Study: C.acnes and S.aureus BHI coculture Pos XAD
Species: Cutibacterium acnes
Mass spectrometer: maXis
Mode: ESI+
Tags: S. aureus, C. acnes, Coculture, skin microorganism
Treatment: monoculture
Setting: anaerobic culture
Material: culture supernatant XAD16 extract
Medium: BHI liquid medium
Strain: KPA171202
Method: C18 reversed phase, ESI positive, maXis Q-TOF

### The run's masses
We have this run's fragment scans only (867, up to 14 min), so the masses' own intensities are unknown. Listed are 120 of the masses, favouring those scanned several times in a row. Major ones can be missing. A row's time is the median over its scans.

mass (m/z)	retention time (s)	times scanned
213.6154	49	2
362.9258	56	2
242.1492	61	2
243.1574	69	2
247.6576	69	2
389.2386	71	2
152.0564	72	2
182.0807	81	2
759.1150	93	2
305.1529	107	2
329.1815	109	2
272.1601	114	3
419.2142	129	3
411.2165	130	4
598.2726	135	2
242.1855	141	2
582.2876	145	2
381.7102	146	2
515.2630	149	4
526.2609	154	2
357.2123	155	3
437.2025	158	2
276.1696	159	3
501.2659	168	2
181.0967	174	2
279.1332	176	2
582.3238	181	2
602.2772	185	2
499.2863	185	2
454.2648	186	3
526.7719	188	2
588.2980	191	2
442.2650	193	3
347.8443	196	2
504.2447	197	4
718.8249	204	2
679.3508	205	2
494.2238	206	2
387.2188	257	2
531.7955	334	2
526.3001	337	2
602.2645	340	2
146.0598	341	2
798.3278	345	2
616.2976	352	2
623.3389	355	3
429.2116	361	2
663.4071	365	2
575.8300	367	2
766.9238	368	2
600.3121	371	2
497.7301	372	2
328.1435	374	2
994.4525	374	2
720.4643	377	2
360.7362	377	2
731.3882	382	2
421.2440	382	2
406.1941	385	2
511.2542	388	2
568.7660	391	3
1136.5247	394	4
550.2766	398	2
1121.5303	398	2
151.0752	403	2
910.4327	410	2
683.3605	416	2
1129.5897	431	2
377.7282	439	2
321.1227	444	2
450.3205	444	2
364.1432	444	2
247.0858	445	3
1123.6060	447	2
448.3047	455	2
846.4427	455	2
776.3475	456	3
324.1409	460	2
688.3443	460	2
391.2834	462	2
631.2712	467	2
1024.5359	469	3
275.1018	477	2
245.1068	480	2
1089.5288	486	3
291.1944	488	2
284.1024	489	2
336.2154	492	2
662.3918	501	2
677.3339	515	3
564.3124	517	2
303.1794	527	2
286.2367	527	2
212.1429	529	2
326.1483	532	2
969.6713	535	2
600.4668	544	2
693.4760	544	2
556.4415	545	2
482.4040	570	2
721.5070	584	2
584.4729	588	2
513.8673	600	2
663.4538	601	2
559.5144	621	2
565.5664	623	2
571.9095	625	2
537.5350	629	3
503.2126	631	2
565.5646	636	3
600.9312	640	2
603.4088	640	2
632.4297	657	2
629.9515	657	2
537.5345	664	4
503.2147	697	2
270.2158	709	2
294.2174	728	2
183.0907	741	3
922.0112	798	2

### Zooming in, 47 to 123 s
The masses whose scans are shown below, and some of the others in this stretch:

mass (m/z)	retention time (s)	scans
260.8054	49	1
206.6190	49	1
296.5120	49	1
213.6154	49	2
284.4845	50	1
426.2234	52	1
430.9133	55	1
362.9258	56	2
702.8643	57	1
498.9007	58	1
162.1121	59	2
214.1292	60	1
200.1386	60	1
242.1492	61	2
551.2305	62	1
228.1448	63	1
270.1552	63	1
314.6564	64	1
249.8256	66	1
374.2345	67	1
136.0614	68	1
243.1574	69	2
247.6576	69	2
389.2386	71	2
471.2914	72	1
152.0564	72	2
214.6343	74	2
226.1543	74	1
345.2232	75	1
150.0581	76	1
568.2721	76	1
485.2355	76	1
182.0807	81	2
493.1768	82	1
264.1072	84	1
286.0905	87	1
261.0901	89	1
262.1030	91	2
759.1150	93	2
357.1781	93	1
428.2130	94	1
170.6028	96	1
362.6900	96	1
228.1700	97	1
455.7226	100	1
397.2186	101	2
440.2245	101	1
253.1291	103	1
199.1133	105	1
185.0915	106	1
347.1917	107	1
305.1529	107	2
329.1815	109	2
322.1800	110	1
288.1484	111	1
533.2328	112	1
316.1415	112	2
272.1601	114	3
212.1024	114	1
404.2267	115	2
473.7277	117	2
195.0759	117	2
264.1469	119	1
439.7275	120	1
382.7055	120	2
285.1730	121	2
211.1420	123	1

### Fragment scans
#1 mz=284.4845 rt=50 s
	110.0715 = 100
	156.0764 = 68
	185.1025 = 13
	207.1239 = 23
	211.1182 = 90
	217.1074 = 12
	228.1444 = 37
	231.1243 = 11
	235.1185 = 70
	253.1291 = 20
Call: Not annotated.

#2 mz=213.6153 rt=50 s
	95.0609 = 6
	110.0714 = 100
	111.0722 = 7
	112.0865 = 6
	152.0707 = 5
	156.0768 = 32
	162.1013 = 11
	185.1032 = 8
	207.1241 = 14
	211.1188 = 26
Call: Unknown.

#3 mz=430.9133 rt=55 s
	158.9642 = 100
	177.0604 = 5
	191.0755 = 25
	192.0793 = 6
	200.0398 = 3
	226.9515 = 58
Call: Likely salt cluster ion. Confidence 0.95.

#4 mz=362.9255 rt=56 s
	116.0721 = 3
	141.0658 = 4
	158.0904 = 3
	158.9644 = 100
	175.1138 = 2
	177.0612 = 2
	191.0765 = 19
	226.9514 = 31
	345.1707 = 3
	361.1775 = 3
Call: Likely salt cluster ion. Confidence 0.96.

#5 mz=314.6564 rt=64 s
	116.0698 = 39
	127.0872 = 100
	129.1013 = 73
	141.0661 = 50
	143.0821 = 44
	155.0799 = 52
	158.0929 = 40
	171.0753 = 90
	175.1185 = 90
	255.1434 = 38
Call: Unknown.

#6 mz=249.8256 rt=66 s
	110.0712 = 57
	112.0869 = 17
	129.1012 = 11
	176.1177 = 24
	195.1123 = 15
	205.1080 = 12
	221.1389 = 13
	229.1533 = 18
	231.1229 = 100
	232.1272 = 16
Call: Unassigned.

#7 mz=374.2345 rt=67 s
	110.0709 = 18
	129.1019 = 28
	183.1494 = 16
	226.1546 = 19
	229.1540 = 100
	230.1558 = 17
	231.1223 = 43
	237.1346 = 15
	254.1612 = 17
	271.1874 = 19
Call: No confident match or formula.

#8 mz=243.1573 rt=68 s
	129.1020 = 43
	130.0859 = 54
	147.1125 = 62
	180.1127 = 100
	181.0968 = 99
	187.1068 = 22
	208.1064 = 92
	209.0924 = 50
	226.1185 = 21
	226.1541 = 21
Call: Unknown.

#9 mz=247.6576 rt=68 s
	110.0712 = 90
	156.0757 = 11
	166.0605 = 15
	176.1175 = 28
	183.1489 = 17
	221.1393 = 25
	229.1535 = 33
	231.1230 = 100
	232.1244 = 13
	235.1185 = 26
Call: No annotation.

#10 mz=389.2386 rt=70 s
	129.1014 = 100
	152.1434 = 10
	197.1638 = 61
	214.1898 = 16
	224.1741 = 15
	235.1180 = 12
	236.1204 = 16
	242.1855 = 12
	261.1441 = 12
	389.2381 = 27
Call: Likely formula C17H32N4O6 ([M+H]+, ion C17H33N4O6+). Confidence 0.98. Likely class: Polypeptides.
Fragment ions: 389.2381: C17H33N4O6+ precursor | 261.1441: C11H21N2O5+ (loss of C6H12N2O) | 242.1855: C12H24N3O2+ (loss of C5H9NO4) | 235.1180: C10H19O6+ (loss of C7H14N4) | 224.1741: C12H22N3O+ (loss of C5H11NO5) | 214.1898: C11H24N3O+ (loss of C6H9NO5) | 197.1638: C11H21N2O+ (loss of C6H12N2O5) | 152.1434: C10H18N+ | 129.1014: C6H13N2O+
Ranked candidates for C17H32N4O6 [M+H]+: Lys-Leu-Glu, CC(C)CC(NC(=O)C(N)CCCCN)C(=O)NC(CCC(=O)O)C(=O)O 0.08 | Lys-Ile-Glu, CCC(C)C(NC(=O)C(N)CCCCN)C(=O)NC(CCC(=O)O)C(=O)O 0.06 | something else 0.86

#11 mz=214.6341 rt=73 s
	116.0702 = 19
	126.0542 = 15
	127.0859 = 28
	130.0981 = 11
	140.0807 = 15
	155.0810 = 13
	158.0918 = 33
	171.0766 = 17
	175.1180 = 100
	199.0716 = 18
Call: Not annotated.

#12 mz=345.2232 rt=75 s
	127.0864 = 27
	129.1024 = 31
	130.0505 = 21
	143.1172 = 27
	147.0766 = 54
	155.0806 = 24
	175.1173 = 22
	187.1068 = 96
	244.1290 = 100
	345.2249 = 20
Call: Best ion formula, uncertain: C14H29N6O4+. Confidence 0.63.
Fragment ions: 345.2249: C14H29N6O4+ precursor | 244.1290: C10H18N3O4+ (loss of C4H11N3) | 187.1068: C8H15N2O3+ (loss of C6H14N4O) | 155.0806: C7H11N2O2+ (loss of C7H18N4O2) | 147.0766: C5H11N2O3+ (loss of C9H18N4O) | 143.1172: C7H15N2O+ | 130.0505: C5H8NO3+ | 129.1024: C6H13N2O+ | 127.0864: C6H11N2O+

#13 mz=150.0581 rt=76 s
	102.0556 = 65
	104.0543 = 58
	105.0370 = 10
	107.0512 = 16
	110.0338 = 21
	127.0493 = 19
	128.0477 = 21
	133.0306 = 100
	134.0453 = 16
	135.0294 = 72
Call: Likely Methionine, CSCCC(N)C(=O)O (C5H11NO2S, [M+H]+).

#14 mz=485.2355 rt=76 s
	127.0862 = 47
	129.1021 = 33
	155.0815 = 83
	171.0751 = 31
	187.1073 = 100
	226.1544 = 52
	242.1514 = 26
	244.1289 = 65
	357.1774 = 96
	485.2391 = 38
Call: By mass alone: 171.0751 C7H11N2O3+, 129.1021 C6H13N2O+.

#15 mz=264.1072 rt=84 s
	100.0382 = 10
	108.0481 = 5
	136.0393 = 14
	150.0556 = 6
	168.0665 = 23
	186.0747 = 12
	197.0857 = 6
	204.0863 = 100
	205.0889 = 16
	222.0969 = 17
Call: Best ion formula, uncertain: C10H18NO7+. A better scan would help confirm this. Confidence 0.81.
Fragment ions: 222.0969: C8H16NO6+ (loss of C2H2O) | 204.0863: C8H14NO5+ (loss of C2H4O2) | 186.0747: C8H12NO4+ (loss of C2H6O3) | 136.0393: C7H6NO2+ | 100.0382: C4H6NO2+ (loss of C6H12O5)
Ranked candidates for C10H17NO7 [M+H]+: CC(=O)NC1C(O)OC(COC(C)=O)C(O)C1O 0.14 | CC(=O)NC1C(O)OC(CO)C(OC(C)=O)C1O 0.10 | something else 0.76

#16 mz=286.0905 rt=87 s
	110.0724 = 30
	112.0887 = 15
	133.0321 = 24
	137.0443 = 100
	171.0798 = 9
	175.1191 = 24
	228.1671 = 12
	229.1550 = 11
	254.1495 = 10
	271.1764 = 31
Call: Best ion formula, uncertain: C10H17NNaO7+. Another ion of the same compound would help confirm this. Confidence 0.53.
Fragment ions: 137.0443: C4H9O5+ (loss of C6H8NNaO2)

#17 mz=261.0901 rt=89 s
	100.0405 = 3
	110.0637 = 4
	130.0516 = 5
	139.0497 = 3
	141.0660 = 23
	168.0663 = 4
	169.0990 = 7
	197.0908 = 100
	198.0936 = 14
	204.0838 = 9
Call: Likely formula C10H16N2O4S ([M+H]+, ion C10H17N2O4S+). Confidence 0.74.
Fragment ions: 197.0908: C9H13N2O3+ (loss of CH4OS) | 141.0660: C6H9N2O2+ (loss of C4H8O2S)

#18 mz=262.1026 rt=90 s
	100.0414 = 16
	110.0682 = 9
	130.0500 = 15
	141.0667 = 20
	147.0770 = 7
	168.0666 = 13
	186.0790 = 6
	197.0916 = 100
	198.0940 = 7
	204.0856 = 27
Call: The ion is C9H16N3O6+. A better scan would help confirm this.

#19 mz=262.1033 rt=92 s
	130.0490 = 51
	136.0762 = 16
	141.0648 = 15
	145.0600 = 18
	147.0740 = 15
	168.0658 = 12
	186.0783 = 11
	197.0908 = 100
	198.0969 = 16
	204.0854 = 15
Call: Likely formula C9H15N3O6 ([M+H]+, ion C9H16N3O6+).

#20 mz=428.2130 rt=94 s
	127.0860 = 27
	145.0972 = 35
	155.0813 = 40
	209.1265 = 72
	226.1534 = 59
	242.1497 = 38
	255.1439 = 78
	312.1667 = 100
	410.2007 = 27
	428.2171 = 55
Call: Precursor loses H2O to 410.2007.

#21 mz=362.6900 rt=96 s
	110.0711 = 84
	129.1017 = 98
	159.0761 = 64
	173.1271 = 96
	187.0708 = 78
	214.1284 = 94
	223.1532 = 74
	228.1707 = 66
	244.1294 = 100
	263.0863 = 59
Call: By mass alone: 159.0761 C6H11N2O3+.

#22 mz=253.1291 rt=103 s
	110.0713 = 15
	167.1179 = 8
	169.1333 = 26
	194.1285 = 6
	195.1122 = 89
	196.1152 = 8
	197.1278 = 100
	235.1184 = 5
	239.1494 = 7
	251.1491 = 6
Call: [M+H]+ of C11H16N4O3; a weak lead is Pro-His, O=C(O)C(Cc1cnc[nH]1)NC(=O)C1CCCN1 or something close to it. Confidence 0.51.
Fragment ions: 235.1184: C11H15N4O2+ (loss of H2O) | 197.1278: C10H17N2O2+ (loss of CN2O) | 195.1122: C10H15N2O2+ (loss of CH2N2O) | 194.1285: C10H16N3O+ (loss of CHNO2) | 169.1333: C9H17N2O+ (loss of C2N2O2) | 167.1179: C9H15N2O+ (loss of C2H2N2O2) | 110.0713: C5H8N3+ (loss of C6H9NO3)
Ranked candidates for C11H16N4O3 [M+H]+: Pro-His, O=C(O)C(Cc1cnc[nH]1)NC(=O)C1CCCN1 0.39 | Histidylproline, NC(Cc1c[nH]cn1)C(=O)N1CCCC1C(=O)O 0.06 | something else 0.55

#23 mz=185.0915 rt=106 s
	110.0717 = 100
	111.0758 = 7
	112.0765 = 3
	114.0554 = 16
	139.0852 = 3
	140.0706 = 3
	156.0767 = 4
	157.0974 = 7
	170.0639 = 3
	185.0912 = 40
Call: Likely formula C8H12N2O3 ([M+H]+, ion C8H13N2O3+). A better scan would help confirm this. Confidence 0.87.
Fragment ions: 185.0912: C8H13N2O3+ precursor | 157.0974: C7H13N2O2+ (loss of CO) | 114.0554: C5H8NO2+ (loss of C3H5NO)

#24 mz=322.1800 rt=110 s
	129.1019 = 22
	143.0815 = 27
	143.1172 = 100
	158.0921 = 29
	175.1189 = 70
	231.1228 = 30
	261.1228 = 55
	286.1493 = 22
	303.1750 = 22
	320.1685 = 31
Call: Not annotated.

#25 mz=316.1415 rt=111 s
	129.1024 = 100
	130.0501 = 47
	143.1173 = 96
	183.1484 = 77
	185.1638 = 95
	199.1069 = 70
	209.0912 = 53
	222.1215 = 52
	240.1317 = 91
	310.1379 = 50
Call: By mass alone: 130.0501 C5H8NO3+, 129.1024 C6H13N2O+.

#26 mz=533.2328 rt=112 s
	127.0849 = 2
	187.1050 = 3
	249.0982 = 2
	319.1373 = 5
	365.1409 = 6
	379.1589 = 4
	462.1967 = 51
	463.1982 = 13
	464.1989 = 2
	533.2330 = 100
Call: [M+Na]+ of C22H34N6O8; probably CC(NC(=O)C1CCCN1C(=O)CNC(=O)C1CC(O)CN1C(=O)C1CCCN1C(=O)CN)C(=O)O or a near isomer. Confidence 0.72.
Fragment ions: 533.2330: C22H34N6NaO8+ precursor | 187.1050: C6H16N2NaO3+

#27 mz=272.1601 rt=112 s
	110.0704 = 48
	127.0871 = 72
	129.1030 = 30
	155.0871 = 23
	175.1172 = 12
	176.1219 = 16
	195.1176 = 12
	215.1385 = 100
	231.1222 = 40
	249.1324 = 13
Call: Likely formula C12H21N3O4 ([M+H]+, ion C12H22N3O4+). Confidence 0.83.
Fragment ions: 215.1385: C10H19N2O3+ (loss of C2H3NO) | 127.0871: C6H11N2O+ (loss of C6H11NO3) | 110.0704: C5H8N3+ (loss of C7H14O4)
Ranked candidates for C12H21N3O4 [M+H]+: Gly-Pro-Val, CC(C)C(NC(=O)C1CCCN1C(=O)CN)C(=O)O 0.29 | something else 0.71

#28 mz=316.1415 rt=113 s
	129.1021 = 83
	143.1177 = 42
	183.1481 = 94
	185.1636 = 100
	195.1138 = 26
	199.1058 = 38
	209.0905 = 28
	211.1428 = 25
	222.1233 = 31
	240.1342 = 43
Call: By mass alone: 143.1177 C7H15N2O+, 129.1021 C6H13N2O+.

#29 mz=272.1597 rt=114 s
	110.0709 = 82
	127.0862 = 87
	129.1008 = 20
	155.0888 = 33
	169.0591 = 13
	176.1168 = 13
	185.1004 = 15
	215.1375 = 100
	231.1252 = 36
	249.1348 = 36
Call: Likely formula C12H21N3O4 ([M+H]+, ion C12H22N3O4+). Confidence 0.86.
Fragment ions: 215.1375: C10H19N2O3+ (loss of C2H3NO) | 176.1168: C10H14N3+ | 127.0862: C6H11N2O+ (loss of C6H11NO3) | 110.0709: C5H8N3+ (loss of C7H14O4)
Ranked candidates for C12H21N3O4 [M+H]+: Gly-Pro-Val, CC(C)C(NC(=O)C1CCCN1C(=O)CN)C(=O)O 0.29 | something else 0.71

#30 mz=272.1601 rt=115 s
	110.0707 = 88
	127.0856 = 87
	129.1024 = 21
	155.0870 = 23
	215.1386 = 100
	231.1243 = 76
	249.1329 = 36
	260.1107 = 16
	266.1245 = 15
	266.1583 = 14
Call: Likely formula C12H21N3O4 ([M+H]+, ion C12H22N3O4+). Confidence 0.86.
Fragment ions: 215.1386: C10H19N2O3+ (loss of C2H3NO) | 129.1024: C6H13N2O+ (loss of C6H9NO3) | 127.0856: C6H11N2O+ (loss of C6H11NO3) | 110.0707: C5H8N3+ (loss of C7H14O4)
Ranked candidates for C12H21N3O4 [M+H]+: Gly-Pro-Val, CC(C)C(NC(=O)C1CCCN1C(=O)CN)C(=O)O 0.29 | something else 0.71

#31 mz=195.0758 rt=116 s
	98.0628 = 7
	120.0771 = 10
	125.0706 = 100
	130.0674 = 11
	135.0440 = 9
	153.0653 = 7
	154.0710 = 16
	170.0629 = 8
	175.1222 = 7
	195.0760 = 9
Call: The ion is C9H11N2O3+. A better scan would help confirm this. Confidence 0.97.
Fragment ions: 195.0760: C9H11N2O3+ precursor | 153.0653: C7H9N2O2+ (loss of C2H2O) | 135.0440: C8H7O2+ (loss of CH4N2O) | 125.0706: C6H9N2O+ (loss of C3H2O2)

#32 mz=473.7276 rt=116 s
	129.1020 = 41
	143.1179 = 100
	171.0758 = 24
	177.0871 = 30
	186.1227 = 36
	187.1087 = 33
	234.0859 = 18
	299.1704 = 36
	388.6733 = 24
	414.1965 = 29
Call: By mass alone: 171.0758 C7H11N2O3+, 143.1179 C7H15N2O+.

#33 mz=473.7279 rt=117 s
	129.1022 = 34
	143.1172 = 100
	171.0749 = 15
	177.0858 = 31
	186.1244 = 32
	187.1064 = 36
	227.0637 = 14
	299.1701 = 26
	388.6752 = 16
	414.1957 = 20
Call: By mass alone: 129.1022 C6H13N2O+.

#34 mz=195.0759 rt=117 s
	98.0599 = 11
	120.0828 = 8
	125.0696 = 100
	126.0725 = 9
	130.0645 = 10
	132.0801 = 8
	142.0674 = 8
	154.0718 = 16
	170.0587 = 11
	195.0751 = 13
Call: The ion is C9H11N2O3+. A better scan would help confirm this.

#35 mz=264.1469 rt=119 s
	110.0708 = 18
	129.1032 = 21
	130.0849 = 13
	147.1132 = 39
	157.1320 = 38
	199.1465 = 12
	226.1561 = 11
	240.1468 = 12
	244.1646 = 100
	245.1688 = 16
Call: By mass alone: 110.0708 C5H8N3+. Possible markers: 110.0708 (histidine immonium).

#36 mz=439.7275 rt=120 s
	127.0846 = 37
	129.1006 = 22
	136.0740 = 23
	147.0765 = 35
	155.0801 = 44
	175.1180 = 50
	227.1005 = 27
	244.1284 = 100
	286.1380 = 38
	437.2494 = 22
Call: Unassigned.

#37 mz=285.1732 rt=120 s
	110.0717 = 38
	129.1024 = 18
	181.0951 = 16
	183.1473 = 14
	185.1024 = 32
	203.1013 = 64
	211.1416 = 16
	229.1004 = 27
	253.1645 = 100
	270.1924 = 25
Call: By mass alone: 129.1024 C6H13N2O+.

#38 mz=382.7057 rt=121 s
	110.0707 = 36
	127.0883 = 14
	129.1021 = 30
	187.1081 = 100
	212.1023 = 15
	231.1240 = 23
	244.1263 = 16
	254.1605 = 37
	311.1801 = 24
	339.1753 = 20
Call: By mass alone: 129.1021 C6H13N2O+, 110.0707 C5H8N3+. Possible markers: 110.0707 (histidine immonium).

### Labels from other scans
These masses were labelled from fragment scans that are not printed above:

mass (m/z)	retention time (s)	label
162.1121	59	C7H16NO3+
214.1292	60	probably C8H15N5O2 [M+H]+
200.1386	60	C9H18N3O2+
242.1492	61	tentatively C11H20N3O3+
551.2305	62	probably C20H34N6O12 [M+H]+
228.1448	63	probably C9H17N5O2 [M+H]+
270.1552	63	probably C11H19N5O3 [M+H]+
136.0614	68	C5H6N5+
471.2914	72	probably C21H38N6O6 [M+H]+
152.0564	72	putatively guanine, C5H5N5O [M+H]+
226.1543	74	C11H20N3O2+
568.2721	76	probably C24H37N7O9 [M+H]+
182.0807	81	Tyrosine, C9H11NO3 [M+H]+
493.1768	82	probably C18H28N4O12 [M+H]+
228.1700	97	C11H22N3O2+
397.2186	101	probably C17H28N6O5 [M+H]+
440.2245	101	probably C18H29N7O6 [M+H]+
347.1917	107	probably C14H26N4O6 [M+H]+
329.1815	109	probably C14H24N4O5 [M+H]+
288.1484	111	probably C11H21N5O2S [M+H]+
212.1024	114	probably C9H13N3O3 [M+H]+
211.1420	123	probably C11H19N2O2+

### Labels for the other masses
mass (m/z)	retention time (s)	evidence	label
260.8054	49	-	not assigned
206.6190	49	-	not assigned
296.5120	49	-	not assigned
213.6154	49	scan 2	not assigned
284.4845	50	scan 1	not assigned
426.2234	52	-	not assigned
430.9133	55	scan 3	probably a salt cluster ion
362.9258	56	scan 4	probably a salt cluster ion
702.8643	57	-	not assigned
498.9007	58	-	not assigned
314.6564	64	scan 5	not assigned
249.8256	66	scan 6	not assigned
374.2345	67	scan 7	not assigned
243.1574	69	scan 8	not assigned
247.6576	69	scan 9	not assigned
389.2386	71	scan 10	probably C17H32N4O6 [M+H]+
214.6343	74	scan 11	not assigned
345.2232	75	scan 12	tentatively C14H29N6O4+
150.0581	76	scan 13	likely Methionine, C5H11NO2S [M+H]+
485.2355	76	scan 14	not assigned
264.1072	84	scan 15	tentatively C10H18NO7+
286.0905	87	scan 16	tentatively C10H17NNaO7+
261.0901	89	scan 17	probably C10H16N2O4S [M+H]+
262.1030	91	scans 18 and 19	probably C9H15N3O6 [M+H]+
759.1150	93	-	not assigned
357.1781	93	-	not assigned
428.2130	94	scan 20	not assigned
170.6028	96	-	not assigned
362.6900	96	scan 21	not assigned
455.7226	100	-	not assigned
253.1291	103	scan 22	tentatively Pro-His or an isomer, C11H16N4O3 [M+H]+
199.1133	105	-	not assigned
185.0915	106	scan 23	probably C8H12N2O3 [M+H]+
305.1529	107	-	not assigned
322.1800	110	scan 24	not assigned
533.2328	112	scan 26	likely CC(NC(=O)C1CCCN1C(=O)CNC(=O)C1CC(O)CN1C(=O)C1CCCN1C(=O)CN)C(=O)O or an isomer, C22H34N6O8 [M+Na]+
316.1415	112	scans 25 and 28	not assigned
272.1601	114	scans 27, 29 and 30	probably C12H21N3O4 [M+H]+
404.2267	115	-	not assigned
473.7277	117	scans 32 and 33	not assigned
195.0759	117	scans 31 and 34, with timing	probably [M+H-NH3]+ of the molecule that gives 212.1024 (C9H13N3O3)
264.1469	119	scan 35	not assigned
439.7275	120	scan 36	not assigned
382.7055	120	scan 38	not assigned
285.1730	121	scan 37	not assigned

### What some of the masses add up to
- At 114 s, 2 masses probably come from one molecule, C9H13N3O3: 212.1024 [M+H]+ and 195.0759 [M+H-NH3]+.